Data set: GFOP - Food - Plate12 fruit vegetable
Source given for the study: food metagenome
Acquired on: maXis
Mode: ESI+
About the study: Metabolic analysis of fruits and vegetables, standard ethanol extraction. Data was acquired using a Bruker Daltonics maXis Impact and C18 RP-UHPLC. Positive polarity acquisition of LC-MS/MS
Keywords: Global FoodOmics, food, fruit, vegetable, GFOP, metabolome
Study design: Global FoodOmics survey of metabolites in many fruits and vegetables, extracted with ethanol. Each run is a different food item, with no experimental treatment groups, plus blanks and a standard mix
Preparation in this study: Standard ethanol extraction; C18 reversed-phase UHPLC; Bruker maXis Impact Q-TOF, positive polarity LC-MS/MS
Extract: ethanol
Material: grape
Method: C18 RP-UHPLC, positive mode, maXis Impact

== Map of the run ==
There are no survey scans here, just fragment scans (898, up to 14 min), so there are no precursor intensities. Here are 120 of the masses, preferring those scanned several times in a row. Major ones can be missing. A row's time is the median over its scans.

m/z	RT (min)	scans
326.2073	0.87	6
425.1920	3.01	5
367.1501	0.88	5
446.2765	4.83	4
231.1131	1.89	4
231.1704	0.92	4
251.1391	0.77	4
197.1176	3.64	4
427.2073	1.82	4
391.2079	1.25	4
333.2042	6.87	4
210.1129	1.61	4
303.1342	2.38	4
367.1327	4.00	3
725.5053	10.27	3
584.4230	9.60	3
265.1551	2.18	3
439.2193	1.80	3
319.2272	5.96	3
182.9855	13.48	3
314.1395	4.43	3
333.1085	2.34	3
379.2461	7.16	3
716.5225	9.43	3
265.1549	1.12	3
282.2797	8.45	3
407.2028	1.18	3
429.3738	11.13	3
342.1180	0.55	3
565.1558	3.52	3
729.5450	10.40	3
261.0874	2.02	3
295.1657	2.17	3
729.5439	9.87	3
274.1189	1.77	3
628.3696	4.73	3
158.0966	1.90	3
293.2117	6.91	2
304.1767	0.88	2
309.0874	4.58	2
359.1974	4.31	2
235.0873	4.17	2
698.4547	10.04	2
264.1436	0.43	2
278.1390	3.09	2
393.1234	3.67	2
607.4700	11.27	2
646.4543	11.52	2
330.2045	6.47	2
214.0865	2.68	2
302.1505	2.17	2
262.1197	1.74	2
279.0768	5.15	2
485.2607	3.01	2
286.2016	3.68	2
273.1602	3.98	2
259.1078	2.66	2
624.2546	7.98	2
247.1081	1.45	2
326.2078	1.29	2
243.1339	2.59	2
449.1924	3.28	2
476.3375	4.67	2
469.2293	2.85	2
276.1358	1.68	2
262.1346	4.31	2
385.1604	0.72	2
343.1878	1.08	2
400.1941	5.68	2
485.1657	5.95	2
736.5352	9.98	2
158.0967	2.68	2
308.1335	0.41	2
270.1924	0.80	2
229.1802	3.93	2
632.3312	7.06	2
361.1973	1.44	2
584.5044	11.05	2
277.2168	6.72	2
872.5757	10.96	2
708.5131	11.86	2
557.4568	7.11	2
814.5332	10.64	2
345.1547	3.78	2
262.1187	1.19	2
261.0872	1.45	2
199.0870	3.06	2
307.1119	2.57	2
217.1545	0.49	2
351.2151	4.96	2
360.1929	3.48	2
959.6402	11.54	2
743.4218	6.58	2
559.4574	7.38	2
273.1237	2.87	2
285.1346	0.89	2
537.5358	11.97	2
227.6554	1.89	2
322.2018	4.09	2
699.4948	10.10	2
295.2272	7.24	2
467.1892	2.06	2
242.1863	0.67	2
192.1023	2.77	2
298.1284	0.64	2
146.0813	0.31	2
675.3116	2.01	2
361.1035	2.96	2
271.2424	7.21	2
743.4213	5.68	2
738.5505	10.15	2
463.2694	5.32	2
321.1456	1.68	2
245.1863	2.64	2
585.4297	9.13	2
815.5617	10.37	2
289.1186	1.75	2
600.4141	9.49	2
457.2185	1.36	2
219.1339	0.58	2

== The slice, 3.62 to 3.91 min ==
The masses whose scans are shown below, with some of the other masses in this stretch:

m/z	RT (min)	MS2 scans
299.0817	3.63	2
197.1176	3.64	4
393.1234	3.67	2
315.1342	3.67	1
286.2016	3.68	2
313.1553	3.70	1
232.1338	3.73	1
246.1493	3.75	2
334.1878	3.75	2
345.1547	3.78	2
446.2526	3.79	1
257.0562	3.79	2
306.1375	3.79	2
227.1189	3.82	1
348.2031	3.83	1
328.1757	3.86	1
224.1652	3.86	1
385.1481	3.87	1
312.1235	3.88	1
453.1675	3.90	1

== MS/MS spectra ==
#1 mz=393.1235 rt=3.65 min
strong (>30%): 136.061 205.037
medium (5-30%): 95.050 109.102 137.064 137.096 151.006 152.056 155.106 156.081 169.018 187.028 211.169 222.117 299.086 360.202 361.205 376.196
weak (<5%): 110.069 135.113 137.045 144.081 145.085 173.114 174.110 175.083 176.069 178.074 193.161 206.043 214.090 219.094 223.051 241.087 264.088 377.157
Small ions: 156.081 C11H10N+, 109.102 C8H13+, 95.050 C6H7O+. Formula candidates: C17H21N4O5S+ 0.38. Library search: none.

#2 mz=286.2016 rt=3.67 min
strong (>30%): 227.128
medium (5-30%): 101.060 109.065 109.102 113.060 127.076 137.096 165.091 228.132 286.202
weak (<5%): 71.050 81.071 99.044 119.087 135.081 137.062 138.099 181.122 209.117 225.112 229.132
Ion formula C15H28NO4+; adduct and structure open.
Peaks: m/z 99.044 C5H7O2+ (C10H21NO2 lost) | m/z 101.060 C5H9O2+ (C10H19NO2 lost) | m/z 109.065 C7H9O+ (C8H19NO3 lost) | m/z 109.102 C8H13+ (C7H15NO4 lost) | m/z 113.060 C6H9O2+ (C9H19NO2 lost) | m/z 127.076 C7H11O2+ (C8H17NO2 lost) | m/z 137.096 C9H13O+ (C6H15NO3 lost) | m/z 227.128 C12H19O4+ (C3H9N lost) | m/z 286.202 C15H28NO4+ precursor

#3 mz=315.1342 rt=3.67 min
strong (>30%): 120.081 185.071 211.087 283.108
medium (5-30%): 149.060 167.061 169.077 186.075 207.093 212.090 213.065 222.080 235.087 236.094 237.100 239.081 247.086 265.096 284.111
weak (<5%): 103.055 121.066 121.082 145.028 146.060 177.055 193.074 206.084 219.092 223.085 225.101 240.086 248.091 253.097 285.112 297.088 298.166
Likely formula C17H18N2O4 ([M+H]+, ion C17H19N2O4+). Likely class: Harmala alkaloids.
Possible structures for C17H18N2O4 [M+H]+ (probability): COC(CC(=O)c1nccc2c1[nH]c1ccccc12)C(O)CO (in silico): 13% | something else: 87%
Peaks: m/z 103.055 C8H7+ | m/z 120.081 C8H10N+ (C9H9NO4 lost) | m/z 149.060 C9H9O2+ (C8H10N2O2 lost) | m/z 167.061 C11H7N2+ (C6H12O4 lost) | m/z 169.077 C11H9N2+ (C6H10O4 lost) | m/z 177.055 C10H9O3+ (C7H10N2O lost) | m/z 185.071 C11H9N2O+ (C6H10O3 lost) | m/z 211.087 C13H11N2O+ (C4H8O3 lost) | m/z 219.092 C15H11N2+ | m/z 235.087 C15H11N2O+ | m/z 239.081 C14H11N2O2+ (C3H8O2 lost) | m/z 247.086 C16H11N2O+ | m/z 253.097 C15H13N2O2+ (C2H6O2 lost) | m/z 283.108 C16H15N2O3+ (CH4O lost)

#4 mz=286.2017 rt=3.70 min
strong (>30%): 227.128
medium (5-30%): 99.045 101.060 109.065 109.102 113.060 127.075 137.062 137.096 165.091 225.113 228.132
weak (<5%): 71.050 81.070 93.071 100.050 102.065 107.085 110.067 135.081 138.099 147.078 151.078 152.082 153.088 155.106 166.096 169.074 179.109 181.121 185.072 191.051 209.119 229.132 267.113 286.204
Ion formula C15H28NO4+; adduct and structure open.
Peaks: m/z 81.070 C6H9+ | m/z 99.045 C5H7O2+ (C10H21NO2 lost) | m/z 101.060 C5H9O2+ (C10H19NO2 lost) | m/z 109.065 C7H9O+ (C8H19NO3 lost) | m/z 109.102 C8H13+ (C7H15NO4 lost) | m/z 113.060 C6H9O2+ (C9H19NO2 lost) | m/z 127.075 C7H11O2+ (C8H17NO2 lost) | m/z 137.096 C9H13O+ (C6H15NO3 lost) | m/z 227.128 C12H19O4+ (C3H9N lost) | m/z 286.204 C15H28NO4+ precursor

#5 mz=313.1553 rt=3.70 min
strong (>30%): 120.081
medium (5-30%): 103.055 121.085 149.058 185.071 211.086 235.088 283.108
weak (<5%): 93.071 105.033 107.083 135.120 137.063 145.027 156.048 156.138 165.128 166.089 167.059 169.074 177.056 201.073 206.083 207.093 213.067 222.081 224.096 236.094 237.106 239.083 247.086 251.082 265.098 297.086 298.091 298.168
Tentatively Phe-Phe, NC(Cc1ccccc1)C(=O)NC(Cc1ccccc1)C(=O)O or a related isomer (C18H20N2O3, [M+H]+). Likely class: Carboxylic acids and derivatives.
Peaks: m/z 103.055 C8H7+ | m/z 120.081 C8H10N+ (C10H11NO3 lost) | m/z 185.071 C11H9N2O+ (C7H12O2 lost) | m/z 235.088 C15H11N2O+ | m/z 283.108 C16H15N2O3+ (C2H6 lost)

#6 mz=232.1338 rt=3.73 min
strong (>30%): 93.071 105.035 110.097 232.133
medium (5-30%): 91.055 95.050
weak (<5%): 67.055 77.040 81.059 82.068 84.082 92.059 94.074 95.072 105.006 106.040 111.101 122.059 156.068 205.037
Likely [(1R,5S)-8-azabicyclo[3.2.1]octan-3-yl] benzoate, O=C(OC1CC2CCC(C1)N2)c1ccccc1 (C14H17NO2, [M+H]+). Likely class: Benzene and substituted derivatives.
Possible structures for C14H17NO2 [M+H]+ (probability): [(1R,5S)-8-azabicyclo[3.2.1]octan-3-yl] benzoate, O=C(OC1CC2CCC(C1)N2)c1ccccc1: 70% | something else: 30%
Peaks: m/z 77.040 C6H5+ phenyl | m/z 91.055 C7H7+ (C7H11NO2 lost) | m/z 93.071 C7H9+ (C7H9NO2 lost) | m/z 95.050 C6H7O+ (C8H11NO lost) | m/z 105.035 C7H5O+ benzoyl | m/z 110.097 C7H12N+ from *C1CC2CCC(C1)N2 | m/z 232.133 C14H18NO2+ precursor

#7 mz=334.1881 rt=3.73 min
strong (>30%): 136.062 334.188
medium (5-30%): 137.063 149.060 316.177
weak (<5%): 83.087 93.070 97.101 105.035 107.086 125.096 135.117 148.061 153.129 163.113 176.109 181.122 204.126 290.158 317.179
Likely formula C16H23N5O3 ([M+H]+, ion C16H24N5O3+). Likely class: Imidazopyrimidines.
Possible structures for C16H23N5O3 [M+H]+ (probability): O=C(O)CCCCCCCCCC(=O)Nc1ncnc2nc[nH]c12 (in silico): 18% | something else: 82%
Peaks: m/z 97.101 C7H13+ | m/z 125.096 C8H13O+ | m/z 136.062 C5H6N5+ (C11H18O3 lost) | m/z 149.060 C9H9O2+ (C7H15N5O lost) | m/z 316.177 C16H22N5O2+ (H2O lost) | m/z 334.188 C16H24N5O3+ precursor

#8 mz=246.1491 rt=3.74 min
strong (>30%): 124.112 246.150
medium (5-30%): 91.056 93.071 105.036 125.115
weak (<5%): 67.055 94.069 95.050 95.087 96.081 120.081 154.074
[M+H]+ of C15H19NO2; best candidate, uncertain: 3beta-Benzoyloxytropane, CN1C2CCC1CC(OC(=O)c1ccccc1)C2. Likely class: Benzene and substituted derivatives.
Possible structures for C15H19NO2 [M+H]+ (probability): 3beta-Benzoyloxytropane, CN1C2CCC1CC(OC(=O)c1ccccc1)C2: 65% | something else: 35%
Peaks: m/z 93.071 C7H9+ (C8H11NO2 lost) | m/z 124.112 C8H14N+ (C7H6O2 lost) | m/z 246.150 C15H20NO2+ precursor

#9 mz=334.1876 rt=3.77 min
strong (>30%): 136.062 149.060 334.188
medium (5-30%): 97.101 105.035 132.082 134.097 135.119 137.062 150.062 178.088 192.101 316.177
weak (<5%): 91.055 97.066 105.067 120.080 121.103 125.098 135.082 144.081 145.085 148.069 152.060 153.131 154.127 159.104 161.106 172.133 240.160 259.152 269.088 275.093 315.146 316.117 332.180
Likely formula C16H23N5O3 ([M+H]+, ion C16H24N5O3+).
Possible structures for C16H23N5O3 [M+H]+ (probability): O=C(O)CCCCCCCCCC(=O)Nc1ncnc2nc[nH]c12 (in silico): 18% | something else: 82%
Peaks: m/z 97.101 C7H13+ | m/z 105.035 C7H5O+ | m/z 120.080 C8H10N+ | m/z 134.097 C9H12N+ | m/z 136.062 C5H6N5+ (C11H18O3 lost) | m/z 149.060 C9H9O2+ (C7H15N5O lost) | m/z 178.088 C10H12NO2+ (C6H12N4O lost) | m/z 316.177 C16H22N5O2+ (H2O lost) | m/z 334.188 C16H24N5O3+ precursor

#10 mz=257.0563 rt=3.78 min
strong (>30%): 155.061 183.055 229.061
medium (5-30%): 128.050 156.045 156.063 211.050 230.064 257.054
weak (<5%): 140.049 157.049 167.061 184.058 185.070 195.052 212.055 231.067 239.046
Likely formula C13H8N2O4 ([M+H]+, ion C13H9N2O4+).
Possible structures for C13H8N2O4 [M+H]+ (probability): 9H-pyrido[3,4-b]indole-1,3-dicarboxylic acid, O=C(O)c1cc2c([nH]c3ccccc32)c(C(=O)O)n1 (in silico): 12% | Phenacein, O=C(O)c1cc(=O)cc2[nH]c3c(O)cccc3nc1-2: 10% | something else: 78%
Peaks: m/z 128.050 C9H6N+ (C4H3NO4 lost) | m/z 155.061 C10H7N2+ (C3H2O4 lost) | m/z 156.045 C10H6NO+ (C3H3NO3 lost) | m/z 183.055 C11H7N2O+ (C2H2O3 lost) | m/z 211.050 C12H7N2O2+ (CH2O2 lost) | m/z 229.061 C12H9N2O3+ (CO lost) | m/z 257.054 C13H9N2O4+ precursor

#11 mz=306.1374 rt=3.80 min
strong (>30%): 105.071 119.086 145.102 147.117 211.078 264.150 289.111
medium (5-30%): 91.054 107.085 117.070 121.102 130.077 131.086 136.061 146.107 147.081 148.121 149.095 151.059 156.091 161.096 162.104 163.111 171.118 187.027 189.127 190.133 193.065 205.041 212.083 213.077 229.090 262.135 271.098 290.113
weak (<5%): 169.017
Precursor loses NH3 to 289.111. Small ions: 147.117 C11H15+, 131.086 C10H11+, 121.102 C9H13+, 119.086 C9H11+, 117.070 C9H9+, 107.085 C8H11+, 105.071 C8H9+, 91.054 C7H7+. No confident formula. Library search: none.

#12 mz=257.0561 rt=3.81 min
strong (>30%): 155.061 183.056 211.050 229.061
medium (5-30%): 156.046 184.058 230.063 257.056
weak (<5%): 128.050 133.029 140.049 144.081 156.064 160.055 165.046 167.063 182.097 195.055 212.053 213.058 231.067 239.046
Ion formula C13H9N2O4+; adduct and structure open.
Peaks: m/z 155.061 C10H7N2+ (C3H2O4 lost) | m/z 156.046 C10H6NO+ (C3H3NO3 lost) | m/z 183.056 C11H7N2O+ (C2H2O3 lost) | m/z 211.050 C12H7N2O2+ (CH2O2 lost) | m/z 229.061 C12H9N2O3+ (CO lost) | m/z 257.056 C13H9N2O4+ precursor

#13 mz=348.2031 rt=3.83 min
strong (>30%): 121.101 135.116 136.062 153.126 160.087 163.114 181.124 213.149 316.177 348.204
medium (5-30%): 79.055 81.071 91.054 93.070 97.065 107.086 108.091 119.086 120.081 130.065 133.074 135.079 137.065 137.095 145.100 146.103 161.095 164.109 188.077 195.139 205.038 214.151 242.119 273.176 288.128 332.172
Ion formula probably C17H26N5O3+. This spectrum alone may not be enough to confirm it.
Peaks: m/z 79.055 C6H7+ | m/z 91.054 C7H7+ | m/z 93.070 C7H9+ | m/z 97.065 C6H9O+ | m/z 107.086 C8H11+ | m/z 119.086 C9H11+ | m/z 120.081 C8H10N+ | m/z 121.101 C9H13+ | m/z 130.065 C9H8N+ | m/z 135.116 C10H15+ | m/z 136.062 C5H6N5+ | m/z 137.095 C7H11N3+• | m/z 160.087 C9H10N3+ (C8H16N2O3 lost) | m/z 161.095 C9H11N3+• | m/z 188.077 C5H10N5O3+ (C12H16 lost) | m/z 195.139 C12H19O2+ (C5H7N5O lost) | m/z 213.149 C12H21O3+ (C5H5N5 lost) | m/z 242.119 C15H16NO2+ (C2H10N4O lost) | m/z 316.177 C16H22N5O2+ (CH4O lost) | m/z 332.172 C16H22N5O3+ (CH4 lost)

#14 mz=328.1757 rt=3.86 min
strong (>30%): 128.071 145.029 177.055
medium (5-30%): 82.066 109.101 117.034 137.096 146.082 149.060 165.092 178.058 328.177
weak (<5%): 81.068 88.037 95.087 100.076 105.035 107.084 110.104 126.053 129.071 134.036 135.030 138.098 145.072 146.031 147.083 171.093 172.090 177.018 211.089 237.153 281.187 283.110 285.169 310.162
Formula only (level 4): C16H25NO6, [M+H]+.
Peaks: m/z 82.066 C5H8N+ | m/z 100.076 C5H10NO+ | m/z 109.101 C8H13+ | m/z 117.034 C8H5O+ | m/z 128.071 C6H10NO2+ | m/z 137.096 C9H13O+ (C7H13NO5 lost) | m/z 145.029 C9H5O2+ | m/z 146.082 C6H12NO3+ (C10H14O3 lost) | m/z 149.060 C9H9O2+ (C7H17NO4 lost) | m/z 165.092 C10H13O2+ (C6H13NO4 lost) | m/z 177.055 C10H9O3+ | m/z 328.177 C16H26NO6+ precursor

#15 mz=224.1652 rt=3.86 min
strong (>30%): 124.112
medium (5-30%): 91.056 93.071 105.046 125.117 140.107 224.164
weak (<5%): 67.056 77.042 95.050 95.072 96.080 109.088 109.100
[M+H]+ of C13H21NO2; best candidate, uncertain: Tropigline, CC=C(C)C(=O)OC1CC2CCC(C1)N2C. Likely class: Tropane alkaloids.
Possible structures for C13H21NO2 [M+H]+ (probability): Tropigline, CC=C(C)C(=O)OC1CC2CCC(C1)N2C: 58% | CC=C(C)C(=O)OC12CCCC(CC1)N2C: 5% | something else: 37%
Peaks: m/z 93.071 C7H9+ (C6H13NO2 lost) | m/z 95.050 C6H7O+ (C7H15NO lost) | m/z 124.112 C8H14N+ (C5H8O2 lost) | m/z 140.107 C8H14NO+ (C5H8O lost) | m/z 224.164 C13H22NO2+ precursor

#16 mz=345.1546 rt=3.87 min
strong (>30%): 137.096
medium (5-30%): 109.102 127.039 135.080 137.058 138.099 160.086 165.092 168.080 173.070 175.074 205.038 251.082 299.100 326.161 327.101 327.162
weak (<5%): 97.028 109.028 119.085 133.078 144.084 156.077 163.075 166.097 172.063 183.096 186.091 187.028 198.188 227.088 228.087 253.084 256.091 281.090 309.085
Ion formula probably C16H25O8+. This scan alone may not settle the call.
Peaks: m/z 109.028 C6H5O2+ | m/z 109.102 C8H13+ | m/z 127.039 C6H7O3+ | m/z 135.080 C9H11O+ | m/z 137.096 C9H13O+ | m/z 165.092 C10H13O2+ (C6H12O6 lost)

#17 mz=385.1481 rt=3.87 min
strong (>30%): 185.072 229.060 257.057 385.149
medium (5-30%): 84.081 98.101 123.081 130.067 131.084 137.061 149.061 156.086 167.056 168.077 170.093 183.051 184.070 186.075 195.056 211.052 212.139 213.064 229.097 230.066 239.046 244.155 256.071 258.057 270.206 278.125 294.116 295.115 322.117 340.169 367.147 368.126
Small ions: 168.077 C7H10N3O2+, 123.081 C8H11O+, 84.081 C5H10N+. No confident formula. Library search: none.

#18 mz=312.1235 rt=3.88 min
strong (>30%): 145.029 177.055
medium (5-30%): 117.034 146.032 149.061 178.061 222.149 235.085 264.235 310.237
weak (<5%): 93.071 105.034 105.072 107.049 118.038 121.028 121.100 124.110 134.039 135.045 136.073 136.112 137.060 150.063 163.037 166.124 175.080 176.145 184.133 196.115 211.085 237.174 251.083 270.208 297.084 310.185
Ion formula C18H18NO4+; adduct and structure open.
Peaks: m/z 117.034 C8H5O+ (C10H13NO3 lost) | m/z 145.029 C9H5O2+ (C9H13NO2 lost) | m/z 149.061 C9H9O2+ (C9H9NO2 lost) | m/z 177.055 C10H9O3+ (C8H9NO lost) | m/z 235.085 C12H13NO4+•

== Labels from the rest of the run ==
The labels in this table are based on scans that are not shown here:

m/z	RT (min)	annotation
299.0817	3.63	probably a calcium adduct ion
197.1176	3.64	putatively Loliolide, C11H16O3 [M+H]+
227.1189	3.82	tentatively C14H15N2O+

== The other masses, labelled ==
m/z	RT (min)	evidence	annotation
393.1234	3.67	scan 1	no label
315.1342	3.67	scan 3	probably C17H18N2O4 [M+H]+
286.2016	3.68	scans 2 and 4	C15H28NO4+
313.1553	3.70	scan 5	tentatively Phe-Phe or an isomer, C18H20N2O3 [M+H]+
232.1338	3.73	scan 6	likely [(1R,5S)-8-azabicyclo[3.2.1]octan-3-yl] benzoate, C14H17NO2 [M+H]+
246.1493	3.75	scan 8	tentatively 3beta-Benzoyloxytropane, C15H19NO2 [M+H]+
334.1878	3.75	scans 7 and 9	probably C16H23N5O3 [M+H]+
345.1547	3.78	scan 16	tentatively C16H25O8+
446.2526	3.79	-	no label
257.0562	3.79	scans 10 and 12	probably C13H8N2O4 [M+H]+
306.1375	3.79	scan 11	no label
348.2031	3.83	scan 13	tentatively C17H26N5O3+
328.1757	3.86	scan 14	probably C16H25NO6 [M+H]+
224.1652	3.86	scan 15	tentatively Tropigline, C13H21NO2 [M+H]+
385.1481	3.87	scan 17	no label
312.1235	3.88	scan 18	C18H18NO4+
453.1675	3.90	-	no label